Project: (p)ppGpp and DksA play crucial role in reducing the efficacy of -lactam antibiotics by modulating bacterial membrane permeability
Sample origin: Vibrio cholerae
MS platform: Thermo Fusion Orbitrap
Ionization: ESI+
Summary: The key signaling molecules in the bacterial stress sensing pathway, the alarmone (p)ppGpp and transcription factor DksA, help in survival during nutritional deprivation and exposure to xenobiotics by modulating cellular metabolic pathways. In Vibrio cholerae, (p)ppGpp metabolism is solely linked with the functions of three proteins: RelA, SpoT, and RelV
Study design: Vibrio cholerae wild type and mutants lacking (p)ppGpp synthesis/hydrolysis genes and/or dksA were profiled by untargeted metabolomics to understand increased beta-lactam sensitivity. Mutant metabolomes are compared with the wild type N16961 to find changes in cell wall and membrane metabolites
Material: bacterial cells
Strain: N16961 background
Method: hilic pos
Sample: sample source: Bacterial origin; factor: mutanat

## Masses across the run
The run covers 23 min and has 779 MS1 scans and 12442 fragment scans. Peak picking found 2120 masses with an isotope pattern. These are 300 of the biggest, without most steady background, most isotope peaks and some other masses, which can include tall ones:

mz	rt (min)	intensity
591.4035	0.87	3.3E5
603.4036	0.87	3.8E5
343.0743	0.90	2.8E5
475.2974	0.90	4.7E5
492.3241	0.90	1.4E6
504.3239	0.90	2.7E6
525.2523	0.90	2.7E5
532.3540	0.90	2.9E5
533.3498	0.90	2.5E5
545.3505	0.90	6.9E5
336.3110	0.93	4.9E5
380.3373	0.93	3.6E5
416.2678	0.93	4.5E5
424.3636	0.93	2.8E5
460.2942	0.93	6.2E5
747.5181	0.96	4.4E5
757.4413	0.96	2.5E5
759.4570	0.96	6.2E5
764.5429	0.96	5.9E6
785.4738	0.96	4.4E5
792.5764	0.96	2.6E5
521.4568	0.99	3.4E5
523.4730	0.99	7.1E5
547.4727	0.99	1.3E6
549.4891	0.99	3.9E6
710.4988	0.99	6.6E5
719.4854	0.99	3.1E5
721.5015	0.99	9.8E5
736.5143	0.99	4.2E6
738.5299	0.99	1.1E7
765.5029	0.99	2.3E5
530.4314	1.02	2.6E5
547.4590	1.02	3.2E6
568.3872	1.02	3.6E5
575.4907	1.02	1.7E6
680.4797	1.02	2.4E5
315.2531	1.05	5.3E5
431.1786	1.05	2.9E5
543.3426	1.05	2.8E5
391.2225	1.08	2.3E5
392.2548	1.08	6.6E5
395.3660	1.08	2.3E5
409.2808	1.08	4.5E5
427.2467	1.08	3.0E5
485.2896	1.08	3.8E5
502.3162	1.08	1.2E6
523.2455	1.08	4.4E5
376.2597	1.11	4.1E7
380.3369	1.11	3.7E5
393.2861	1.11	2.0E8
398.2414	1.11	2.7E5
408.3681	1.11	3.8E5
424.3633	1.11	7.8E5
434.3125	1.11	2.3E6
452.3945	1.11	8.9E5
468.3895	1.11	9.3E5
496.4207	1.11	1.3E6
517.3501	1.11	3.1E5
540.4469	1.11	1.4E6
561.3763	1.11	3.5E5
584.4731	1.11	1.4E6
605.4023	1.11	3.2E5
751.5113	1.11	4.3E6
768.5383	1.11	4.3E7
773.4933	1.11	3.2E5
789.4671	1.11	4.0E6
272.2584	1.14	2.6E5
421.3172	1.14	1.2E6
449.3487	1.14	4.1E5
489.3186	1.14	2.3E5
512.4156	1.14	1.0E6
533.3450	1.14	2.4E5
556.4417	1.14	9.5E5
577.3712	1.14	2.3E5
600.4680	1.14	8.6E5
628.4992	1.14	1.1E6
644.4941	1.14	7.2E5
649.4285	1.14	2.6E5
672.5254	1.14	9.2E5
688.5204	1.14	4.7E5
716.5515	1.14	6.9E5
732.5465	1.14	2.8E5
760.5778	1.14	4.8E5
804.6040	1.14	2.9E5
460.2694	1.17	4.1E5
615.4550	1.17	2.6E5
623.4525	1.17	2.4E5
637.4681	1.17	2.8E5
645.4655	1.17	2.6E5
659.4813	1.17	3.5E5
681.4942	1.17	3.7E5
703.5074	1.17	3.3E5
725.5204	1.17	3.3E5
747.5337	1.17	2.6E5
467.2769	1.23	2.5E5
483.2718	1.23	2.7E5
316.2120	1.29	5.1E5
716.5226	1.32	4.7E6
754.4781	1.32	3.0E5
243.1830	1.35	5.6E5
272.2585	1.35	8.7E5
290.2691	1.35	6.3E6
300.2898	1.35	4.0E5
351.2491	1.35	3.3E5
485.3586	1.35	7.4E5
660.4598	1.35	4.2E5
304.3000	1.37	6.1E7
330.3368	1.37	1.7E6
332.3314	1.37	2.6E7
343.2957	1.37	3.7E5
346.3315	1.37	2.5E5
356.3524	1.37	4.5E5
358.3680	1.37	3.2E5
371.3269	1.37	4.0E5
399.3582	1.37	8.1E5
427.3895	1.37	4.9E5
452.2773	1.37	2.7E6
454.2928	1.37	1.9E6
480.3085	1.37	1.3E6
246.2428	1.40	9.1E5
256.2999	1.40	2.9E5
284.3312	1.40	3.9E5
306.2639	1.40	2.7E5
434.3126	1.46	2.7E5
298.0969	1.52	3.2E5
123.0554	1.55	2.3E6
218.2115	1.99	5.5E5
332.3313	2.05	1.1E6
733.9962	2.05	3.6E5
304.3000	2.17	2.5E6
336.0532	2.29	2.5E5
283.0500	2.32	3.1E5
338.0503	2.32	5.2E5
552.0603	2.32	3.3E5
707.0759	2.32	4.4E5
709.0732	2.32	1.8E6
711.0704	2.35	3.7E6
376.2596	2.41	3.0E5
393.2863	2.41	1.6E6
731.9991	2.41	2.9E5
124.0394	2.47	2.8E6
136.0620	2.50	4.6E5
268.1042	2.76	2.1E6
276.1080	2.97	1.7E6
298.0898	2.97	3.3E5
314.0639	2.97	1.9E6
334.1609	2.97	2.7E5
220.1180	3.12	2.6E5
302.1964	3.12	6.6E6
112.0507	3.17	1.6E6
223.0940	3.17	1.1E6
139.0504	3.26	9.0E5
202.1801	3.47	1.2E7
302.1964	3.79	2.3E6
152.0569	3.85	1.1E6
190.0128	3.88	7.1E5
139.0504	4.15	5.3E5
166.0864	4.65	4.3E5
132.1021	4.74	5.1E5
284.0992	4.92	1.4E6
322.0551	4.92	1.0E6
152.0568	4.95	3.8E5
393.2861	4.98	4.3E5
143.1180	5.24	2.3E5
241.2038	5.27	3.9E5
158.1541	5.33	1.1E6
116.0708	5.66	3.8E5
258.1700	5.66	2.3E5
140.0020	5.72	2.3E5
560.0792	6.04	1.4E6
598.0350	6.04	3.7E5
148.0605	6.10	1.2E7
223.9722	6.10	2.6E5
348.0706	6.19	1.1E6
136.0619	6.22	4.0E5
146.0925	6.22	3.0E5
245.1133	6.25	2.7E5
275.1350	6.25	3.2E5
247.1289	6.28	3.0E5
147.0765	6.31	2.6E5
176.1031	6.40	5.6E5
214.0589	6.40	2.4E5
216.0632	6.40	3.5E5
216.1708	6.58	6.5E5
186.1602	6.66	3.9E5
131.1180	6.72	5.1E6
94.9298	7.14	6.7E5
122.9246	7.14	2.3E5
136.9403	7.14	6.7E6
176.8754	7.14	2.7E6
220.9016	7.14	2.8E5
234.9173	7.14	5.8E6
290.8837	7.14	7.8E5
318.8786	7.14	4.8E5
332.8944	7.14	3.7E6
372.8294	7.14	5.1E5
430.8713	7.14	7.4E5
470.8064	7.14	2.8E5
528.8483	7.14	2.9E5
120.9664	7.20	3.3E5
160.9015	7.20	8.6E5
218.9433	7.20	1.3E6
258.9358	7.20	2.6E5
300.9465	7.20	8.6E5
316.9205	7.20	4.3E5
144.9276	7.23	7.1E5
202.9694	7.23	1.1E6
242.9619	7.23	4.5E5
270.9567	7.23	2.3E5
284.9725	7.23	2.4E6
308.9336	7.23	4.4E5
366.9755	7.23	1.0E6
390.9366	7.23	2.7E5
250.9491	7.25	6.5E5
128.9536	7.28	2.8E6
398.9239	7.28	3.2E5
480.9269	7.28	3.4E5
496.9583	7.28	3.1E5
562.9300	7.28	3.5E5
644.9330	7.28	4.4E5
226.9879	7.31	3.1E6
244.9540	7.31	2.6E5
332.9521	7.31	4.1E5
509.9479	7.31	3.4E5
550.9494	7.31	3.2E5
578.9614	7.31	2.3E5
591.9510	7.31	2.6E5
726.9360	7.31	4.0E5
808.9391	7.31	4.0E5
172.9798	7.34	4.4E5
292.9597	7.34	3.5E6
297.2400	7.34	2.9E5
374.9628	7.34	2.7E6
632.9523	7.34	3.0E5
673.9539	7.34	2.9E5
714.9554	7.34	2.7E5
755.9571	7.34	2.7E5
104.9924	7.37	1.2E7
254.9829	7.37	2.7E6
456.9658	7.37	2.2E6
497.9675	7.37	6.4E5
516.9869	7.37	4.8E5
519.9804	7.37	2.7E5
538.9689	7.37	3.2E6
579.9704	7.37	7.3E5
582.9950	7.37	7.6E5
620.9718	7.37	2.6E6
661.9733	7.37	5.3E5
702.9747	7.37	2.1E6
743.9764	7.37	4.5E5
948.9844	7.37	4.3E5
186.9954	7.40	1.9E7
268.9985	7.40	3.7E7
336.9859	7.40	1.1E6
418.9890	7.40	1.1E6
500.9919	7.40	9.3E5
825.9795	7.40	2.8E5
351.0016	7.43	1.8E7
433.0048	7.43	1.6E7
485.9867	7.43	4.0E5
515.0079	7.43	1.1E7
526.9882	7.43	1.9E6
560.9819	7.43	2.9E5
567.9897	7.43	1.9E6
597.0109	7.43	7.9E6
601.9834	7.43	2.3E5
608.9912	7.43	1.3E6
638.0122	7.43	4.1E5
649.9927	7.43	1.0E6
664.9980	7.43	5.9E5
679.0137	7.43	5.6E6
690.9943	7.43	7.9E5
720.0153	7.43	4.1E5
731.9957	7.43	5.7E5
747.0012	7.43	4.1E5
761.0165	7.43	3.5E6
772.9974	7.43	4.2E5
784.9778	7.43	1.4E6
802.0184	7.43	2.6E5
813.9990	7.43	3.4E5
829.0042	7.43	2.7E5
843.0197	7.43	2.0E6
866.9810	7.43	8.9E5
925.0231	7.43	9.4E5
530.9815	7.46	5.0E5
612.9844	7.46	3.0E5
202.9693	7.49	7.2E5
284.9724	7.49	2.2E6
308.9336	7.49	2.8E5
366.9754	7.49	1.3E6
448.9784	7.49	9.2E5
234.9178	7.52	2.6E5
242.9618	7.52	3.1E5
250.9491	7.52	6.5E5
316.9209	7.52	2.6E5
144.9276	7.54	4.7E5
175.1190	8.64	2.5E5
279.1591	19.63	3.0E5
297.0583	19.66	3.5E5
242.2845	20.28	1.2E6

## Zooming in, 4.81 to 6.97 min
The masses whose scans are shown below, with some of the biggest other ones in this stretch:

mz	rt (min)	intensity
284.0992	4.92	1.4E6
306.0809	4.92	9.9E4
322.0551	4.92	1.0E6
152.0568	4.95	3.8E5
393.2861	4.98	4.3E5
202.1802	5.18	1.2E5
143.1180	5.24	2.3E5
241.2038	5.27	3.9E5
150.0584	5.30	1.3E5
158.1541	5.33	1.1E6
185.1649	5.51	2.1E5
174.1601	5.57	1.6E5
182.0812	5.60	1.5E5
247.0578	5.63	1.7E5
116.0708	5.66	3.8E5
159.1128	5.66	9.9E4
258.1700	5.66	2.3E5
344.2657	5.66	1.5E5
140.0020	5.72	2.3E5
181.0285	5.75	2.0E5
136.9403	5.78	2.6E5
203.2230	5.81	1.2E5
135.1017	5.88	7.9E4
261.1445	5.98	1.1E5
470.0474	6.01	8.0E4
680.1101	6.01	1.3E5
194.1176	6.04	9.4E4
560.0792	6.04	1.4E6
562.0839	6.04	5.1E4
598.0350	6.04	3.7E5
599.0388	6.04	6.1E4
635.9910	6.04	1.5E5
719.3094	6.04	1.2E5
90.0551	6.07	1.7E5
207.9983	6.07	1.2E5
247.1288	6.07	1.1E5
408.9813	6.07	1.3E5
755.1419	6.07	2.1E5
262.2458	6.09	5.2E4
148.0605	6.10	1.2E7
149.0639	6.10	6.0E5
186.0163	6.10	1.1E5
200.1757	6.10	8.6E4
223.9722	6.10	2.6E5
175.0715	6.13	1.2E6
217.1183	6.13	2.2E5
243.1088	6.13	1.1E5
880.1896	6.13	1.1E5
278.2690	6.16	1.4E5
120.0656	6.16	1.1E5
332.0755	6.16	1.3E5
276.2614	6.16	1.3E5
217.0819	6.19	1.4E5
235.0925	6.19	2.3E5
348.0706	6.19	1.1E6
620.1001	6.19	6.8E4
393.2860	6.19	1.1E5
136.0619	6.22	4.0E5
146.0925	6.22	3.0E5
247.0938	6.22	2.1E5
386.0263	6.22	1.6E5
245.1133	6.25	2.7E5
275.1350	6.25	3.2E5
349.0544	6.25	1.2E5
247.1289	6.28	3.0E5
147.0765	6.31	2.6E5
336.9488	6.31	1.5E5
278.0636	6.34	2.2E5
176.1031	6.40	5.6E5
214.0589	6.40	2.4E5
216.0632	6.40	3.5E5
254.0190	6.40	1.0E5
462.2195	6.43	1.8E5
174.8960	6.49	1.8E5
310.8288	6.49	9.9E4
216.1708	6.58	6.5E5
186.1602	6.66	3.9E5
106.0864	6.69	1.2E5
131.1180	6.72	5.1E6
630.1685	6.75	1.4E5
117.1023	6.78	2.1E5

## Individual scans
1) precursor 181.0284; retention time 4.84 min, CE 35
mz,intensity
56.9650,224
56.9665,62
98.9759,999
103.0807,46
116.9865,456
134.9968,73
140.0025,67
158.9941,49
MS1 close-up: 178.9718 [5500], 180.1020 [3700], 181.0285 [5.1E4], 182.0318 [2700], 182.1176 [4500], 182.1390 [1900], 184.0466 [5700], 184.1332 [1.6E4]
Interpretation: Likely inorganic or metal-containing ion.

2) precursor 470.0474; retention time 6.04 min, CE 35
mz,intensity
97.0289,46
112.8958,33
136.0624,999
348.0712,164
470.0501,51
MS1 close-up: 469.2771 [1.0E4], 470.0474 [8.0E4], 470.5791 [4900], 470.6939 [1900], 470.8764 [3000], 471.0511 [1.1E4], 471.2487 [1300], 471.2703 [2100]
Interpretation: Tentatively CC(=O)OP(=O)(O)OP(=O)(O)OCC1OC(n2cnc3c(N)ncnc32)C(O)C1O or a related isomer (C12H17N5O11P2, [M+H]+).
Chance of each structure for C12H17N5O11P2 [M+H]+: CC(=O)OP(=O)(O)OP(=O)(O)OCC1OC(n2cnc3c(N)ncnc32)C(O)C1O: 13% | Nc1ncnc2c1ncn2C1OC(COP(=O)(O)OP(=O)(O)CC(=O)O)C(O)C1O: 8% | something else: 79%
Peak formulas, by exact mass: 470.0501: C12H18N5O11P2+ precursor | 348.0712: C10H15N5O7P+ | 136.0624: C5H6N5+ | 97.0289: C5H5O2+

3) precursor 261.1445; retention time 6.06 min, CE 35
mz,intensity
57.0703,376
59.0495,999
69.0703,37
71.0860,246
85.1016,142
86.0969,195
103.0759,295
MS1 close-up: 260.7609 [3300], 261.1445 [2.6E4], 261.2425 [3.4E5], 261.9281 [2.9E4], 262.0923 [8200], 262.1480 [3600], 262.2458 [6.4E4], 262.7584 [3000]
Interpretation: C11H21N2O5+; most likely C11H20N2O5 as [M+H]+. No structure assigned. Class: Carboxylic acids and derivatives. The spectrum may be mixed.
Chance of each structure for C11H20N2O5 [M+H]+: Isoleucylglutamate, CCC(C)C(N)C(=O)NC(CCC(=O)O)C(=O)O: 15% | Leu-Glu, CC(C)CC(N)C(=O)NC(CCC(=O)O)C(=O)O: 14% | something else: 71%
Peak formulas, by exact mass: 103.0759: C5H11O2+ | 86.0969: C5H12N+ | 85.1016: C6H13+ | 71.0860: C5H11+ | 59.0495: C3H7O+ | 57.0703: C4H9+

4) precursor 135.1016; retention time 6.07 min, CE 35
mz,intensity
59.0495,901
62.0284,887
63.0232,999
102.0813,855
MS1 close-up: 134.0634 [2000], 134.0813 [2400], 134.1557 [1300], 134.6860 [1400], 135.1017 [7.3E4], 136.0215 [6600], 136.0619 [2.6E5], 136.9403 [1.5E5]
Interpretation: C6H15O3+; most likely C6H14O3 as [M+H]+. No structure assigned.

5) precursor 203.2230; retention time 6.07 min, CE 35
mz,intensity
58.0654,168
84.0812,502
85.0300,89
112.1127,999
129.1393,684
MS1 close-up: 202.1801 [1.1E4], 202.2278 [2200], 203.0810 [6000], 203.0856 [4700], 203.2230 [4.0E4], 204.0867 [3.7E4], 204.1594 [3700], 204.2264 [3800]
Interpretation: [M+H]+ of C10H26N4: Spermine, NCCCNCCCCNCCCN. Class: Organonitrogen compounds.
Chance of each structure for C10H26N4 [M+H]+: Spermine, NCCCNCCCCNCCCN: 92% | something else: 8%
Peak formulas, by exact mass: 129.1393: C7H17N2+ (*CCCCNCCCN) | 84.0812: C5H10N+ | 58.0654: C3H8N+

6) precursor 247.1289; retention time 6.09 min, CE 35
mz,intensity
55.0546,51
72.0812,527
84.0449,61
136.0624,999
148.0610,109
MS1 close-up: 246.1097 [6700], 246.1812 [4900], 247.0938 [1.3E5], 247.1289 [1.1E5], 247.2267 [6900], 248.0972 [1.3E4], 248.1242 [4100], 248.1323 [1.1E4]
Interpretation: Tentative composition C10H19N2O5+. A better scan would help confirm this. The spectrum may be mixed.

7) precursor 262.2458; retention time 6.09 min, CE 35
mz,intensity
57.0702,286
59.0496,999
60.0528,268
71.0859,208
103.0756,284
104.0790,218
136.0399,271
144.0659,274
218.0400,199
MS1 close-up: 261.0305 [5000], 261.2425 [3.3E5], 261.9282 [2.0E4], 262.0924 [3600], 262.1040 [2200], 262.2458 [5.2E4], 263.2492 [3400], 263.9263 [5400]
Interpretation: Tentative composition C15H33O3+. The selected precursor is its M+1 isotope peak.

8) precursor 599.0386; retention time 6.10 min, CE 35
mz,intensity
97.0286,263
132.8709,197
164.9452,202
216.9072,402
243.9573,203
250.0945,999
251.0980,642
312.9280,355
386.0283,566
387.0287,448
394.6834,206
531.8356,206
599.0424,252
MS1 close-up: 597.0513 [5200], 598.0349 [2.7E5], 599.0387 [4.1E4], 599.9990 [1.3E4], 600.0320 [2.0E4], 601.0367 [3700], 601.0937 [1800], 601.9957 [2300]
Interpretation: Tentatively Adenosine 5'-diphosphoribose, Nc1ncnc2c1ncn2C1OC(COP(=O)(O)OP(=O)(O)OCC2OC(O)C(O)C2O)C(O)C1O or a related isomer (C15H23N5O14P2, [M+K]+). The selected precursor is its M+1 isotope peak.

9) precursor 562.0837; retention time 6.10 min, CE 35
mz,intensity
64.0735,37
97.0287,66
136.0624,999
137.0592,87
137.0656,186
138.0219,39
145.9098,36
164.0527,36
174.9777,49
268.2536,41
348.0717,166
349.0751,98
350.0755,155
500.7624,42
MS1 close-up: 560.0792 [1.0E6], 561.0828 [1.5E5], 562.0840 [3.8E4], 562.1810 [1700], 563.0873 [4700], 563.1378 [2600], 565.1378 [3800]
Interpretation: No confident match or formula.

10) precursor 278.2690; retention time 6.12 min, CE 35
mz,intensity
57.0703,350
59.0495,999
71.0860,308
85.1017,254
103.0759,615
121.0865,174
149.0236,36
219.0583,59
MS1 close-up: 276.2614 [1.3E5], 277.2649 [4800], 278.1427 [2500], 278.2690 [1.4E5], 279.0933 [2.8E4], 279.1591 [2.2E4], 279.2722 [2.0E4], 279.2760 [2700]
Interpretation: Tentatively 1-[2-(2-methoxyethoxy)ethoxy]decane, CCCCCCCCCCOCCOCCOC or a related isomer (C15H32O3, [M+NH4]+). Class: Organooxygen compounds.
Peak formulas, by exact mass: 121.0865: C5H13O3+ | 103.0759: C5H11O2+ | 85.1017: C6H13+ | 71.0860: C5H11+ | 59.0495: C3H7O+ | 57.0703: C4H9+

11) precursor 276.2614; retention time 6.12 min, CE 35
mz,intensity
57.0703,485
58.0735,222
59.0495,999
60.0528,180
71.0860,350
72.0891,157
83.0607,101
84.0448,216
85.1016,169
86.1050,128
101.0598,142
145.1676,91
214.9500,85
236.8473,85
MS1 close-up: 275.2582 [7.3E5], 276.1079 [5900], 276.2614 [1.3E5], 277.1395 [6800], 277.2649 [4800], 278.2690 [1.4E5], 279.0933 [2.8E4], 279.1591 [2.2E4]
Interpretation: C16H35O3+; most likely C16H34O3 as [M+H]+. No structure assigned. The selected precursor is its M+1 isotope peak.

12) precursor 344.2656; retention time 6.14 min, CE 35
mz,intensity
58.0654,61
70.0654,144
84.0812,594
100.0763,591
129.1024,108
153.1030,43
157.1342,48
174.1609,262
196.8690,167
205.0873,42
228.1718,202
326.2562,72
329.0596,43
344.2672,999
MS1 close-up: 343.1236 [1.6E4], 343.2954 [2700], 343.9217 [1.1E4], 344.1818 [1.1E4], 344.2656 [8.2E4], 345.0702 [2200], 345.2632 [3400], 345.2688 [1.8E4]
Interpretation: Mass differences fit H2O to 326.2562.

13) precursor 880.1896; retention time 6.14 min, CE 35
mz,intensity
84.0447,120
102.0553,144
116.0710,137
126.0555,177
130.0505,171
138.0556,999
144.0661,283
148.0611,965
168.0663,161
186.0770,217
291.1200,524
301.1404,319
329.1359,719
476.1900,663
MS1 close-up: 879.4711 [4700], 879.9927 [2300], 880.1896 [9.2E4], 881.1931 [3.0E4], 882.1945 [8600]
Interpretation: Tentatively UDP-N-acetylmuramoyl-alanyl-glutamate, CC(=O)NC1C(OP(=O)(O)OP(=O)(O)OCC2OC(n3ccc(=O)[nH]c3=O)C(O)C2O)OC(CO)C(O)C1OC(C)C(=O)NC(C)C(=O)NC(CCC(=O)O)C(=O)O or a related isomer (C28H43N5O23P2, [M+H]+). Class: Saccharolipids.
Peak formulas, by exact mass: 301.1404: C13H21N2O6+ | 148.0611: C5H10NO4+ | 144.0661: C6H10NO3+ | 130.0505: C5H8NO3+ | 126.0555: C6H8NO2+ | 116.0710: C5H10NO2+ | 102.0553: C4H8NO2+ | 84.0447: C4H6NO+

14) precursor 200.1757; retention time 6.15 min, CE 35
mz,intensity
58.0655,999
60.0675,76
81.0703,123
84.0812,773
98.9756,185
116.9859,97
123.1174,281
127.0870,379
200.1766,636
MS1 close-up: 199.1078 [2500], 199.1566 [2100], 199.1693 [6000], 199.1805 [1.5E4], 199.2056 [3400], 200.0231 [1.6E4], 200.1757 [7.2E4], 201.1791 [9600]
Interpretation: C10H22N3O+; most likely C10H21N3O as [M+H]+. No structure assigned.
Chance of each structure for C10H21N3O [M+H]+: (2,2,6,6-tetramethylpiperidin-4-yl)urea, CC1(C)CC(NC(N)=O)CC(C)(C)N1: 36% | something else: 64%
Peak formulas, by exact mass: 200.1766: C10H22N3O+ precursor | 127.0870: C6H11N2O+ (loss of C4H11N) | 123.1174: C9H15+ (loss of CH7N3O) | 84.0812: C5H10N+ | 81.0703: C6H9+ | 58.0655: C3H8N+

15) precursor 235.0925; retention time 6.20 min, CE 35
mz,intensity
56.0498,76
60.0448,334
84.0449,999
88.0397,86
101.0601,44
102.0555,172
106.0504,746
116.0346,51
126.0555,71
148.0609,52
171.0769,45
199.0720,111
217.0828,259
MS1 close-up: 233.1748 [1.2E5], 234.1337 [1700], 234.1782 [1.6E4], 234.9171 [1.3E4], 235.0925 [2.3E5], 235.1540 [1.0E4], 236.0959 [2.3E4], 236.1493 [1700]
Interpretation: Tentatively H-glu-ser-oh, NC(CCC(=O)O)C(=O)NC(CO)C(=O)O or a related isomer (C8H14N2O6, [M+H]+). Class: Carboxylic acids and derivatives.
Peak formulas, by exact mass: 217.0828: C8H13N2O5+ (loss of H2O) | 199.0720: C8H11N2O4+ (loss of 2 H2O) | 171.0769: C7H11N2O3+ (loss of CH2O2 + H2O) | 148.0609: C5H10NO4+ (loss of C3H5NO2) | 126.0555: C6H8NO2+ | 116.0346: C4H6NO3+ | 106.0504: C3H8NO3+ | 102.0555: C4H8NO2+ | 101.0601: C5H9O2+ | 88.0397: C3H6NO2+ | 84.0449: C4H6NO+ | 60.0448: C2H6NO+ | 56.0498: C3H6N+

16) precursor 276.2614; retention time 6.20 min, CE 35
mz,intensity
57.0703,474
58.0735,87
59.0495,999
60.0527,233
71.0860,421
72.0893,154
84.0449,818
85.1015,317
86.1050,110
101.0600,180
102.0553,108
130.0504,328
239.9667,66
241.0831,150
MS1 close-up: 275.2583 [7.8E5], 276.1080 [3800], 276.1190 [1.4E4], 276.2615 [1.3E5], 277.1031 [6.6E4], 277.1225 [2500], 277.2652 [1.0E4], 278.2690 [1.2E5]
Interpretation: C16H35O3+; most likely C16H34O3 as [M+H]+. No structure assigned. The selected precursor is its M+1 isotope peak.

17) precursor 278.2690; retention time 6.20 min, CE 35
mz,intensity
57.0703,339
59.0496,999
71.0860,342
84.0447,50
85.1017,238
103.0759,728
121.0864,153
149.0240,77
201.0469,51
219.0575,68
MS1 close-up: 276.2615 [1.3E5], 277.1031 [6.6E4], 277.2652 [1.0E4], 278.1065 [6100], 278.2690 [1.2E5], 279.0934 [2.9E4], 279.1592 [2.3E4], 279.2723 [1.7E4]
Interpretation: Tentatively 1-[2-(2-methoxyethoxy)ethoxy]decane, CCCCCCCCCCOCCOCCOC or a related isomer (C15H32O3, [M+NH4]+). Class: Organooxygen compounds.
Peak formulas, by exact mass: 121.0864: C5H13O3+ | 103.0759: C5H11O2+ | 85.1017: C6H13+ | 71.0860: C5H11+ | 59.0496: C3H7O+ | 57.0703: C4H9+

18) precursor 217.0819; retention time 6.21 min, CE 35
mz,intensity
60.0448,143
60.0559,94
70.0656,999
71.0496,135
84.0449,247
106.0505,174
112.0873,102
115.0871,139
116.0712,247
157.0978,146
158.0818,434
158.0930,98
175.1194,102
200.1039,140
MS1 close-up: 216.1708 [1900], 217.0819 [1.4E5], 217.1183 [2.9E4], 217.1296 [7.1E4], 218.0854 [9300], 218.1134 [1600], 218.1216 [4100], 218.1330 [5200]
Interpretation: Comes out with scan 15, and the two masses fit one molecule, C8H14N2O6, as [M+H]+ there and [M+H-H2O]+ here. The ion is then C8H13N2O5+.
Chance of each structure for C8H12N2O5 [M+H]+: O=C1CCC(C(=O)NC(CO)C(=O)O)N1: 34% | something else: 66%
Peak formulas, by exact mass: 158.0818: C7H12NO3+ (loss of CHNO2) | 116.0712: C5H10NO2+ | 115.0871: C5H11N2O+ | 106.0505: C3H8NO3+ | 84.0449: C4H6NO+ | 71.0496: C4H7O+ | 70.0656: C4H8N+ | 60.0448: C2H6NO+

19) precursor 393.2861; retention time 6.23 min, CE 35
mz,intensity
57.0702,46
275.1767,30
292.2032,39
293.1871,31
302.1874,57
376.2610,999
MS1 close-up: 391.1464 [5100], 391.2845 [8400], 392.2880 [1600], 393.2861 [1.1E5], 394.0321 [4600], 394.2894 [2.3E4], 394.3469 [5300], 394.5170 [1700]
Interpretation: Tentatively CC(C)(C)C(=O)Nc1cc(NC(=O)C(C)(C)C)cc(NC(=O)C(C)(C)C)c1 (C21H33N3O3, [M+NH4]+). Class: Benzene and substituted derivatives.
Chance of each structure for C21H33N3O3 [M+NH4]+: CC(C)(C)C(=O)Nc1cc(NC(=O)C(C)(C)C)cc(NC(=O)C(C)(C)C)c1: 65% | N-[3,5-bis(2-methylbutanoylamino)phenyl]-2-methylbutanamide, CCC(C)C(=O)Nc1cc(NC(=O)C(C)CC)cc(NC(=O)C(C)CC)c1: 5% | something else: 30%
Peak formulas, by exact mass: 376.2610: C21H34N3O3+ (loss of NH3) | 57.0702: C4H9+

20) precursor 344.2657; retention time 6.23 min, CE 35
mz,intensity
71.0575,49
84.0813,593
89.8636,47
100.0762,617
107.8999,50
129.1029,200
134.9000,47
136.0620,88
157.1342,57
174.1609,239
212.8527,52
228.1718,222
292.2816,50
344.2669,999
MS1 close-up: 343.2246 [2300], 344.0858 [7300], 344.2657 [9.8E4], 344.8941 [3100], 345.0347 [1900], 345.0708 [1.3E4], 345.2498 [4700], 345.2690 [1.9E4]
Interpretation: Not annotated.

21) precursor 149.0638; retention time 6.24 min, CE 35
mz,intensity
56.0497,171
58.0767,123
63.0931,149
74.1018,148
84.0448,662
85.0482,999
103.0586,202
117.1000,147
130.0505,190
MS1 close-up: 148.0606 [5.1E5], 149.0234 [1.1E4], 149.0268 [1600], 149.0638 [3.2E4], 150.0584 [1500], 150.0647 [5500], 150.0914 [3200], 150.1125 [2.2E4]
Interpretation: Composition C5H10NO4+; not identified further. The selected precursor is its M+1 isotope peak.

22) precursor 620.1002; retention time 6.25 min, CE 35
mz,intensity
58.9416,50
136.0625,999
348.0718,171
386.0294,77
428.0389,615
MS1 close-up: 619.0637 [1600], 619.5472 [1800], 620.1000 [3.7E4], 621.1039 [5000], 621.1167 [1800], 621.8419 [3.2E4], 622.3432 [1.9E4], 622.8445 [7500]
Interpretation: Likely ADP-glycero-manno-heptose, Nc1ncnc2c1ncn2C1OC(COP(=O)(O)OP(=O)(O)OC2OC(C(O)CO)C(O)C(O)C2O)C(O)C1O or a close isomer (C17H27N5O16P2, [M+H]+). Class: Purine nucleotides.
Peak formulas, by exact mass: 136.0625: C5H6N5+

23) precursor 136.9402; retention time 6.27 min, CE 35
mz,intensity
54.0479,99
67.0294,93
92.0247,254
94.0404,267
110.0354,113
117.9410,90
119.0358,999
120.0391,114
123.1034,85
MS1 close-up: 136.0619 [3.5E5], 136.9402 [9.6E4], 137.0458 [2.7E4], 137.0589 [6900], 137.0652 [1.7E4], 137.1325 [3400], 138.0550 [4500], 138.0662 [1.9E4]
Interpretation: Unknown.

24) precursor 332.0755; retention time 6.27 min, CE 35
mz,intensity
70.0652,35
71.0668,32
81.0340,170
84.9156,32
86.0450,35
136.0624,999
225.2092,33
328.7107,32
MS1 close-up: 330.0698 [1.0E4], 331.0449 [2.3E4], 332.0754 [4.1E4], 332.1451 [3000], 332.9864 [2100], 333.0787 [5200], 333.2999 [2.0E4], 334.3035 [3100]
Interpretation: Likely Deoxyadenosine monophosphate, Nc1ncnc2c1ncn2C1CC(O)C(COP(=O)(O)O)O1 (C10H14N5O6P, [M+H]+).
Chance of each structure for C10H14N5O6P [M+H]+: Deoxyadenosine monophosphate, Nc1ncnc2c1ncn2C1CC(O)C(COP(=O)(O)O)O1: 87% | something else: 13%
Peak formulas, by exact mass: 136.0624: C5H6N5+ protonated adenine | 81.0340: C5H5O+

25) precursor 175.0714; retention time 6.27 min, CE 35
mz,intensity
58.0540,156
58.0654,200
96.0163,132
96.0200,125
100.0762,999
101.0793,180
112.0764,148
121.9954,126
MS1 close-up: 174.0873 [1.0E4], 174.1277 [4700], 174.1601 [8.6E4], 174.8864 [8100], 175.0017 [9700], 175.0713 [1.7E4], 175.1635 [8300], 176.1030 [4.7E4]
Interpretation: Tentative composition C6H11N2O4+. The spectrum may be mixed.
Peak formulas, by exact mass: 100.0762: C5H10NO+ (loss of CHNO3) | 58.0654: C3H8N+

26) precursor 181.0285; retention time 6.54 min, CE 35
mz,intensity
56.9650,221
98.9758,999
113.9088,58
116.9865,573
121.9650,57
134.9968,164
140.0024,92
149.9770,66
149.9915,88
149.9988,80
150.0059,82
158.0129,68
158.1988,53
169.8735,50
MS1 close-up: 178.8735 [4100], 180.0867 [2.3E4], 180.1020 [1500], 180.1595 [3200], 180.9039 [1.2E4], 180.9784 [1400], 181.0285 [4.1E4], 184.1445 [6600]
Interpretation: Likely inorganic or metal-containing ion.

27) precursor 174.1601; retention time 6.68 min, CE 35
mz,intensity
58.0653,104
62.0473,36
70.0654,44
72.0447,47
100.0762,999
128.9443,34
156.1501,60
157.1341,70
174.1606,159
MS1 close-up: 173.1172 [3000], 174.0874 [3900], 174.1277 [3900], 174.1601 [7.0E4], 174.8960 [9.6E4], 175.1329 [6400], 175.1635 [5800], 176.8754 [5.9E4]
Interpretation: Tentatively N-[3-(3-aminopropylamino)propyl]acetamide, CC(=O)NCCCNCCCN or a related isomer (C8H19N3O, [M+H]+). Class: Carboxylic acids and derivatives. The spectrum may be mixed.
Chance of each structure for C8H19N3O [M+H]+: N-[3-(3-aminopropylamino)propyl]acetamide, CC(=O)NCCCNCCCN: 38% | something else: 62%
Peak formulas, by exact mass: 174.1606: C8H20N3O+ precursor | 157.1341: C8H17N2O+ (loss of NH3) | 156.1501: C8H18N3+ (loss of H2O) | 100.0762: C5H10NO+ (loss of C3H10N2) | 72.0447: C3H6NO+ | 70.0654: C4H8N+ | 58.0653: C3H8N+

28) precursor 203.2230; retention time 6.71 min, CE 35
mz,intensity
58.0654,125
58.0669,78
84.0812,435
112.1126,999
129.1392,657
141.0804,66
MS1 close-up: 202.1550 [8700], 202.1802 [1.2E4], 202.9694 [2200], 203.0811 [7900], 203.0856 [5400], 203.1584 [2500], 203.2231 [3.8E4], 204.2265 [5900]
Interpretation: [M+H]+ of C10H26N4: Spermine, NCCCNCCCCNCCCN. Class: Organonitrogen compounds.
Chance of each structure for C10H26N4 [M+H]+: Spermine, NCCCNCCCCNCCCN: 92% | something else: 8%
Peak formulas, by exact mass: 129.1392: C7H17N2+ (*CCCCNCCCN) | 84.0812: C5H10N+ | 58.0654: C3H8N+

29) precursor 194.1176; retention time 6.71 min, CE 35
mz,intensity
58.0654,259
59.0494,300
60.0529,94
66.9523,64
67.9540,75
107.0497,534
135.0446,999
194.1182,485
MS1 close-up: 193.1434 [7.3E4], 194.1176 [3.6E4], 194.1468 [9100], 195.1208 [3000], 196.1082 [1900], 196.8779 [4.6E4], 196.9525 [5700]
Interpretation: C11H16NO2+; most likely C11H16NO2 as [M]+. No structure assigned.
Chance of each structure for C11H16NO2 [M]+: (4-carboxyphenyl)methyl-trimethylazanium, C[N+](C)(C)Cc1ccc(C(=O)O)cc1: 55% | (3-carboxyphenyl)methyl-trimethylazanium, C[N+](C)(C)Cc1cccc(C(=O)O)c1: 6% | something else: 39%
Peak formulas, by exact mass: 194.1182: C11H16NO2+ precursor | 135.0446: C8H7O2+ (loss of C3H9N) | 107.0497: C7H7O+ (loss of C4H9NO) | 59.0494: C3H7O+ | 58.0654: C3H8N+

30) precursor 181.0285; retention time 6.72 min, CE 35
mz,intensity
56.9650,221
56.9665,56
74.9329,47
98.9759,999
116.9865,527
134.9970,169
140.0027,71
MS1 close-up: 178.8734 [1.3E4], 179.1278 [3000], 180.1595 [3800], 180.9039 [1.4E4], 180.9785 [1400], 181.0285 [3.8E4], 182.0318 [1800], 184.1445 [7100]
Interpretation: Likely inorganic or metal-containing ion.

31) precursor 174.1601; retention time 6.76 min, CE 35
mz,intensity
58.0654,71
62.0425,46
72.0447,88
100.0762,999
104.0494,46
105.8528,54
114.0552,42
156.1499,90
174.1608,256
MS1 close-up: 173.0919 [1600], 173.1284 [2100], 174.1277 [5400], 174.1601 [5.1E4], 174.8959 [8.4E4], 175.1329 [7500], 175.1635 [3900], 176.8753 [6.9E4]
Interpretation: Tentatively N-[3-(3-aminopropylamino)propyl]acetamide, CC(=O)NCCCNCCCN or a related isomer (C8H19N3O, [M+H]+). The spectrum may be mixed.
Chance of each structure for C8H19N3O [M+H]+: N-[3-(3-aminopropylamino)propyl]acetamide, CC(=O)NCCCNCCCN: 38% | something else: 62%
Peak formulas, by exact mass: 174.1608: C8H20N3O+ precursor | 156.1499: C8H18N3+ (loss of H2O) | 100.0762: C5H10NO+ (loss of C3H10N2) | 72.0447: C3H6NO+ | 58.0654: C3H8N+

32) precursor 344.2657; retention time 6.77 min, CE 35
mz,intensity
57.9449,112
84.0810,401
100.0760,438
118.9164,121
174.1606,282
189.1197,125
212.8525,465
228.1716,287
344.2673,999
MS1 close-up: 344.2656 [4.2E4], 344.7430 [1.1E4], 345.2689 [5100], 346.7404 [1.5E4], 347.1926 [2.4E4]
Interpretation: Unassigned.

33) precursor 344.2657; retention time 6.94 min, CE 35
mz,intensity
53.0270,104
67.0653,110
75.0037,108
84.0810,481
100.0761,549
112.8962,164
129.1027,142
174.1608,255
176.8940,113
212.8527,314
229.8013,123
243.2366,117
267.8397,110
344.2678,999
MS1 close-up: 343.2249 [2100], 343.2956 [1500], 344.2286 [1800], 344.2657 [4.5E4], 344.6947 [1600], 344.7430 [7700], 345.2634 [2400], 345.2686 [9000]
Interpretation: No annotation.

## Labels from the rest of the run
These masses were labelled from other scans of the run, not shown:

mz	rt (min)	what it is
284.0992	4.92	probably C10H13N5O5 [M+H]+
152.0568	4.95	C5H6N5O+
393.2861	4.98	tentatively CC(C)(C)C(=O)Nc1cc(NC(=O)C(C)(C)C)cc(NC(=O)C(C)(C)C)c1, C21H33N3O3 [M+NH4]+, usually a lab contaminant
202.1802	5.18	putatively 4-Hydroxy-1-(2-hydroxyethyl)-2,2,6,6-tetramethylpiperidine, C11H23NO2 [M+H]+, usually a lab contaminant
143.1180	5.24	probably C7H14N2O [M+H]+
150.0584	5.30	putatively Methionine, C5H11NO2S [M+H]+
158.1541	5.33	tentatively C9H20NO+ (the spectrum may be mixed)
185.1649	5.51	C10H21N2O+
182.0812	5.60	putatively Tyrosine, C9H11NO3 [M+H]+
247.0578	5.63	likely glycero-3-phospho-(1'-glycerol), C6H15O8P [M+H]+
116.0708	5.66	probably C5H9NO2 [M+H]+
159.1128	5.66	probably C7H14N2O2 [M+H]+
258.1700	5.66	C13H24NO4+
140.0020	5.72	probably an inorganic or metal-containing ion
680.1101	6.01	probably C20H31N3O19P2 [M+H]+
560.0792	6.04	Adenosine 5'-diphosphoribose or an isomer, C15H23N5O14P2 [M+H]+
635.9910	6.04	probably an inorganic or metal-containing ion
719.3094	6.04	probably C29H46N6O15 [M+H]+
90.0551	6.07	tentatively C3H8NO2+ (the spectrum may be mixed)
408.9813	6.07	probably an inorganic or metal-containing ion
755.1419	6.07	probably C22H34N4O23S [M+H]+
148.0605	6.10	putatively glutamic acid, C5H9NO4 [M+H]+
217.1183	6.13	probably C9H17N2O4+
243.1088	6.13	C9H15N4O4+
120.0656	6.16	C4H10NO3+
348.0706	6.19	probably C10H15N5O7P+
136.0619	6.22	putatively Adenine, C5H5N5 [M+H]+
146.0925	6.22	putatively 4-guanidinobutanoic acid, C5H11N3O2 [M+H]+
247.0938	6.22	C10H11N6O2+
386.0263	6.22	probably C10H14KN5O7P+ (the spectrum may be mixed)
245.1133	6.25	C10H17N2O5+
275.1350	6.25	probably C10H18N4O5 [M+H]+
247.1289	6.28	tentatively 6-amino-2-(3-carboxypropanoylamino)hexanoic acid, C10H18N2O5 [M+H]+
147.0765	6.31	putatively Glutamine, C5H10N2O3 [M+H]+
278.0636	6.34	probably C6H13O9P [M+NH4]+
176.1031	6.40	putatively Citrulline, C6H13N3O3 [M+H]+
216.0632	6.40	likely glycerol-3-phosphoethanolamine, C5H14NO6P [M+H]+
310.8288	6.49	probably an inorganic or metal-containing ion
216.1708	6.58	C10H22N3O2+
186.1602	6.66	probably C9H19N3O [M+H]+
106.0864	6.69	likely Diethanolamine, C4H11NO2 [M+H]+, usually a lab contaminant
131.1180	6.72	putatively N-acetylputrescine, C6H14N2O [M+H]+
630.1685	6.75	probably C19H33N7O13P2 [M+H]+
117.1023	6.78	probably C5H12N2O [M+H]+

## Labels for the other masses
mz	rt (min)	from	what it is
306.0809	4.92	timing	probably [M+Na]+ of the molecule that gives 284.0992 (C10H13N5O5)
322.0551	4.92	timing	probably [M+K]+ of the molecule that gives 284.0992 (C10H13N5O5)
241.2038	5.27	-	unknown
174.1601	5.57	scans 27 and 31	tentatively N-[3-(3-aminopropylamino)propyl]acetamide or an isomer, C8H19N3O [M+H]+ (the spectrum may be mixed)
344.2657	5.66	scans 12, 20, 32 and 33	unknown
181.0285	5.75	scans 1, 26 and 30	probably an inorganic or metal-containing ion
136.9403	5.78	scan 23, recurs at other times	unknown (perhaps background, or a peak's tail)
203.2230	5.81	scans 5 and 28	Spermine, C10H26N4 [M+H]+
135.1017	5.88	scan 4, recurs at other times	probably C6H14O3 [M+H]+ (perhaps background, or a peak's tail)
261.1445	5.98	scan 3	probably C11H20N2O5 [M+H]+ (the spectrum may be mixed)
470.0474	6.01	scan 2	tentatively CC(=O)OP(=O)(O)OP(=O)(O)OCC1OC(n2cnc3c(N)ncnc32)C(O)C1O or an isomer, C12H17N5O11P2 [M+H]+
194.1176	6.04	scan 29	probably C11H16NO2 [M]+
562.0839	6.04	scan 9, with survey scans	probably an isotope peak of 560.0792
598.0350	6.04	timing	probably [M+K]+ of the molecule that gives 560.0792 (Adenosine 5'-diphosphoribose or an isomer)
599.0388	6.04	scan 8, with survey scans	probably an isotope peak of 598.0350
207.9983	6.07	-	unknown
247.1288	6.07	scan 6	tentatively C10H19N2O5+ (the spectrum may be mixed)
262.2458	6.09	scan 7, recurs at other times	perhaps an isotope peak of C15H33O3+ (perhaps background, or a peak's tail)
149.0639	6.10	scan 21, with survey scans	probably an isotope peak of 148.0605
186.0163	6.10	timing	probably [M+K]+ of the molecule that gives 148.0605 (putatively glutamic acid)
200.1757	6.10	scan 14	probably C10H21N3O [M+H]+
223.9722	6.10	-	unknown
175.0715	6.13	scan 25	tentatively C6H11N2O4+ (the spectrum may be mixed)
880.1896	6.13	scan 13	tentatively UDP-N-acetylmuramoyl-alanyl-glutamate or an isomer, C28H43N5O23P2 [M+H]+
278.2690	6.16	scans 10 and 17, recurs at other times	tentatively 1-[2-(2-methoxyethoxy)ethoxy]decane or an isomer, C15H32O3 [M+NH4]+, usually a lab contaminant (perhaps background, or a peak's tail)
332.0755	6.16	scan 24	likely Deoxyadenosine monophosphate, C10H14N5O6P [M+H]+
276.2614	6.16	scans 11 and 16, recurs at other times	perhaps an isotope peak of C16H35O3+ (perhaps background, or a peak's tail)
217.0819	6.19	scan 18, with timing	probably [M+H-H2O]+ of the molecule that gives 235.0925 (tentatively H-glu-ser-oh or an isomer)
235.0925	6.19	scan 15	tentatively H-glu-ser-oh or an isomer, C8H14N2O6 [M+H]+
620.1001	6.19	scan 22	likely ADP-glycero-manno-heptose or an isomer, C17H27N5O16P2 [M+H]+
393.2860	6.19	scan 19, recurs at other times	tentatively CC(C)(C)C(=O)Nc1cc(NC(=O)C(C)(C)C)cc(NC(=O)C(C)(C)C)c1, C21H33N3O3 [M+NH4]+, usually a lab contaminant (perhaps background, or a peak's tail)
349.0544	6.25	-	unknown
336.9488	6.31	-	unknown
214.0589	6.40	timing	probably [M+K]+ of the molecule that gives 176.1031 (putatively Citrulline)
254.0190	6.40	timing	probably [M+K]+ of the molecule that gives 216.0632 (likely glycerol-3-phosphoethanolamine)
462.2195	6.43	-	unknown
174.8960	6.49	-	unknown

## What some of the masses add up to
- At 4.92 min, 3 masses probably come from one molecule, C10H13N5O5: 284.0992 [M+H]+, 306.0809 [M+Na]+ and 322.0551 [M+K]+.
- At 6.04 min, 2 masses probably come from one molecule, Adenosine 5'-diphosphoribose or an isomer (C15H23N5O14P2): 560.0792 [M+H]+ and 598.0350 [M+K]+.
- At 6.10 min, 2 masses probably come from one molecule, putatively glutamic acid (C5H9NO4): 148.0605 [M+H]+ and 186.0163 [M+K]+.
- At 6.19 min, 2 masses probably come from one molecule, tentatively H-glu-ser-oh or an isomer (C8H14N2O6): 235.0925 [M+H]+ and 217.0819 [M+H-H2O]+.
- At 6.40 min, 2 masses probably come from one molecule, putatively Citrulline (C6H13N3O3): 176.1031 [M+H]+ and 214.0589 [M+K]+.
- At 6.40 min, 2 masses probably come from one molecule, likely glycerol-3-phosphoethanolamine (C5H14NO6P): 216.0632 [M+H]+ and 254.0190 [M+K]+.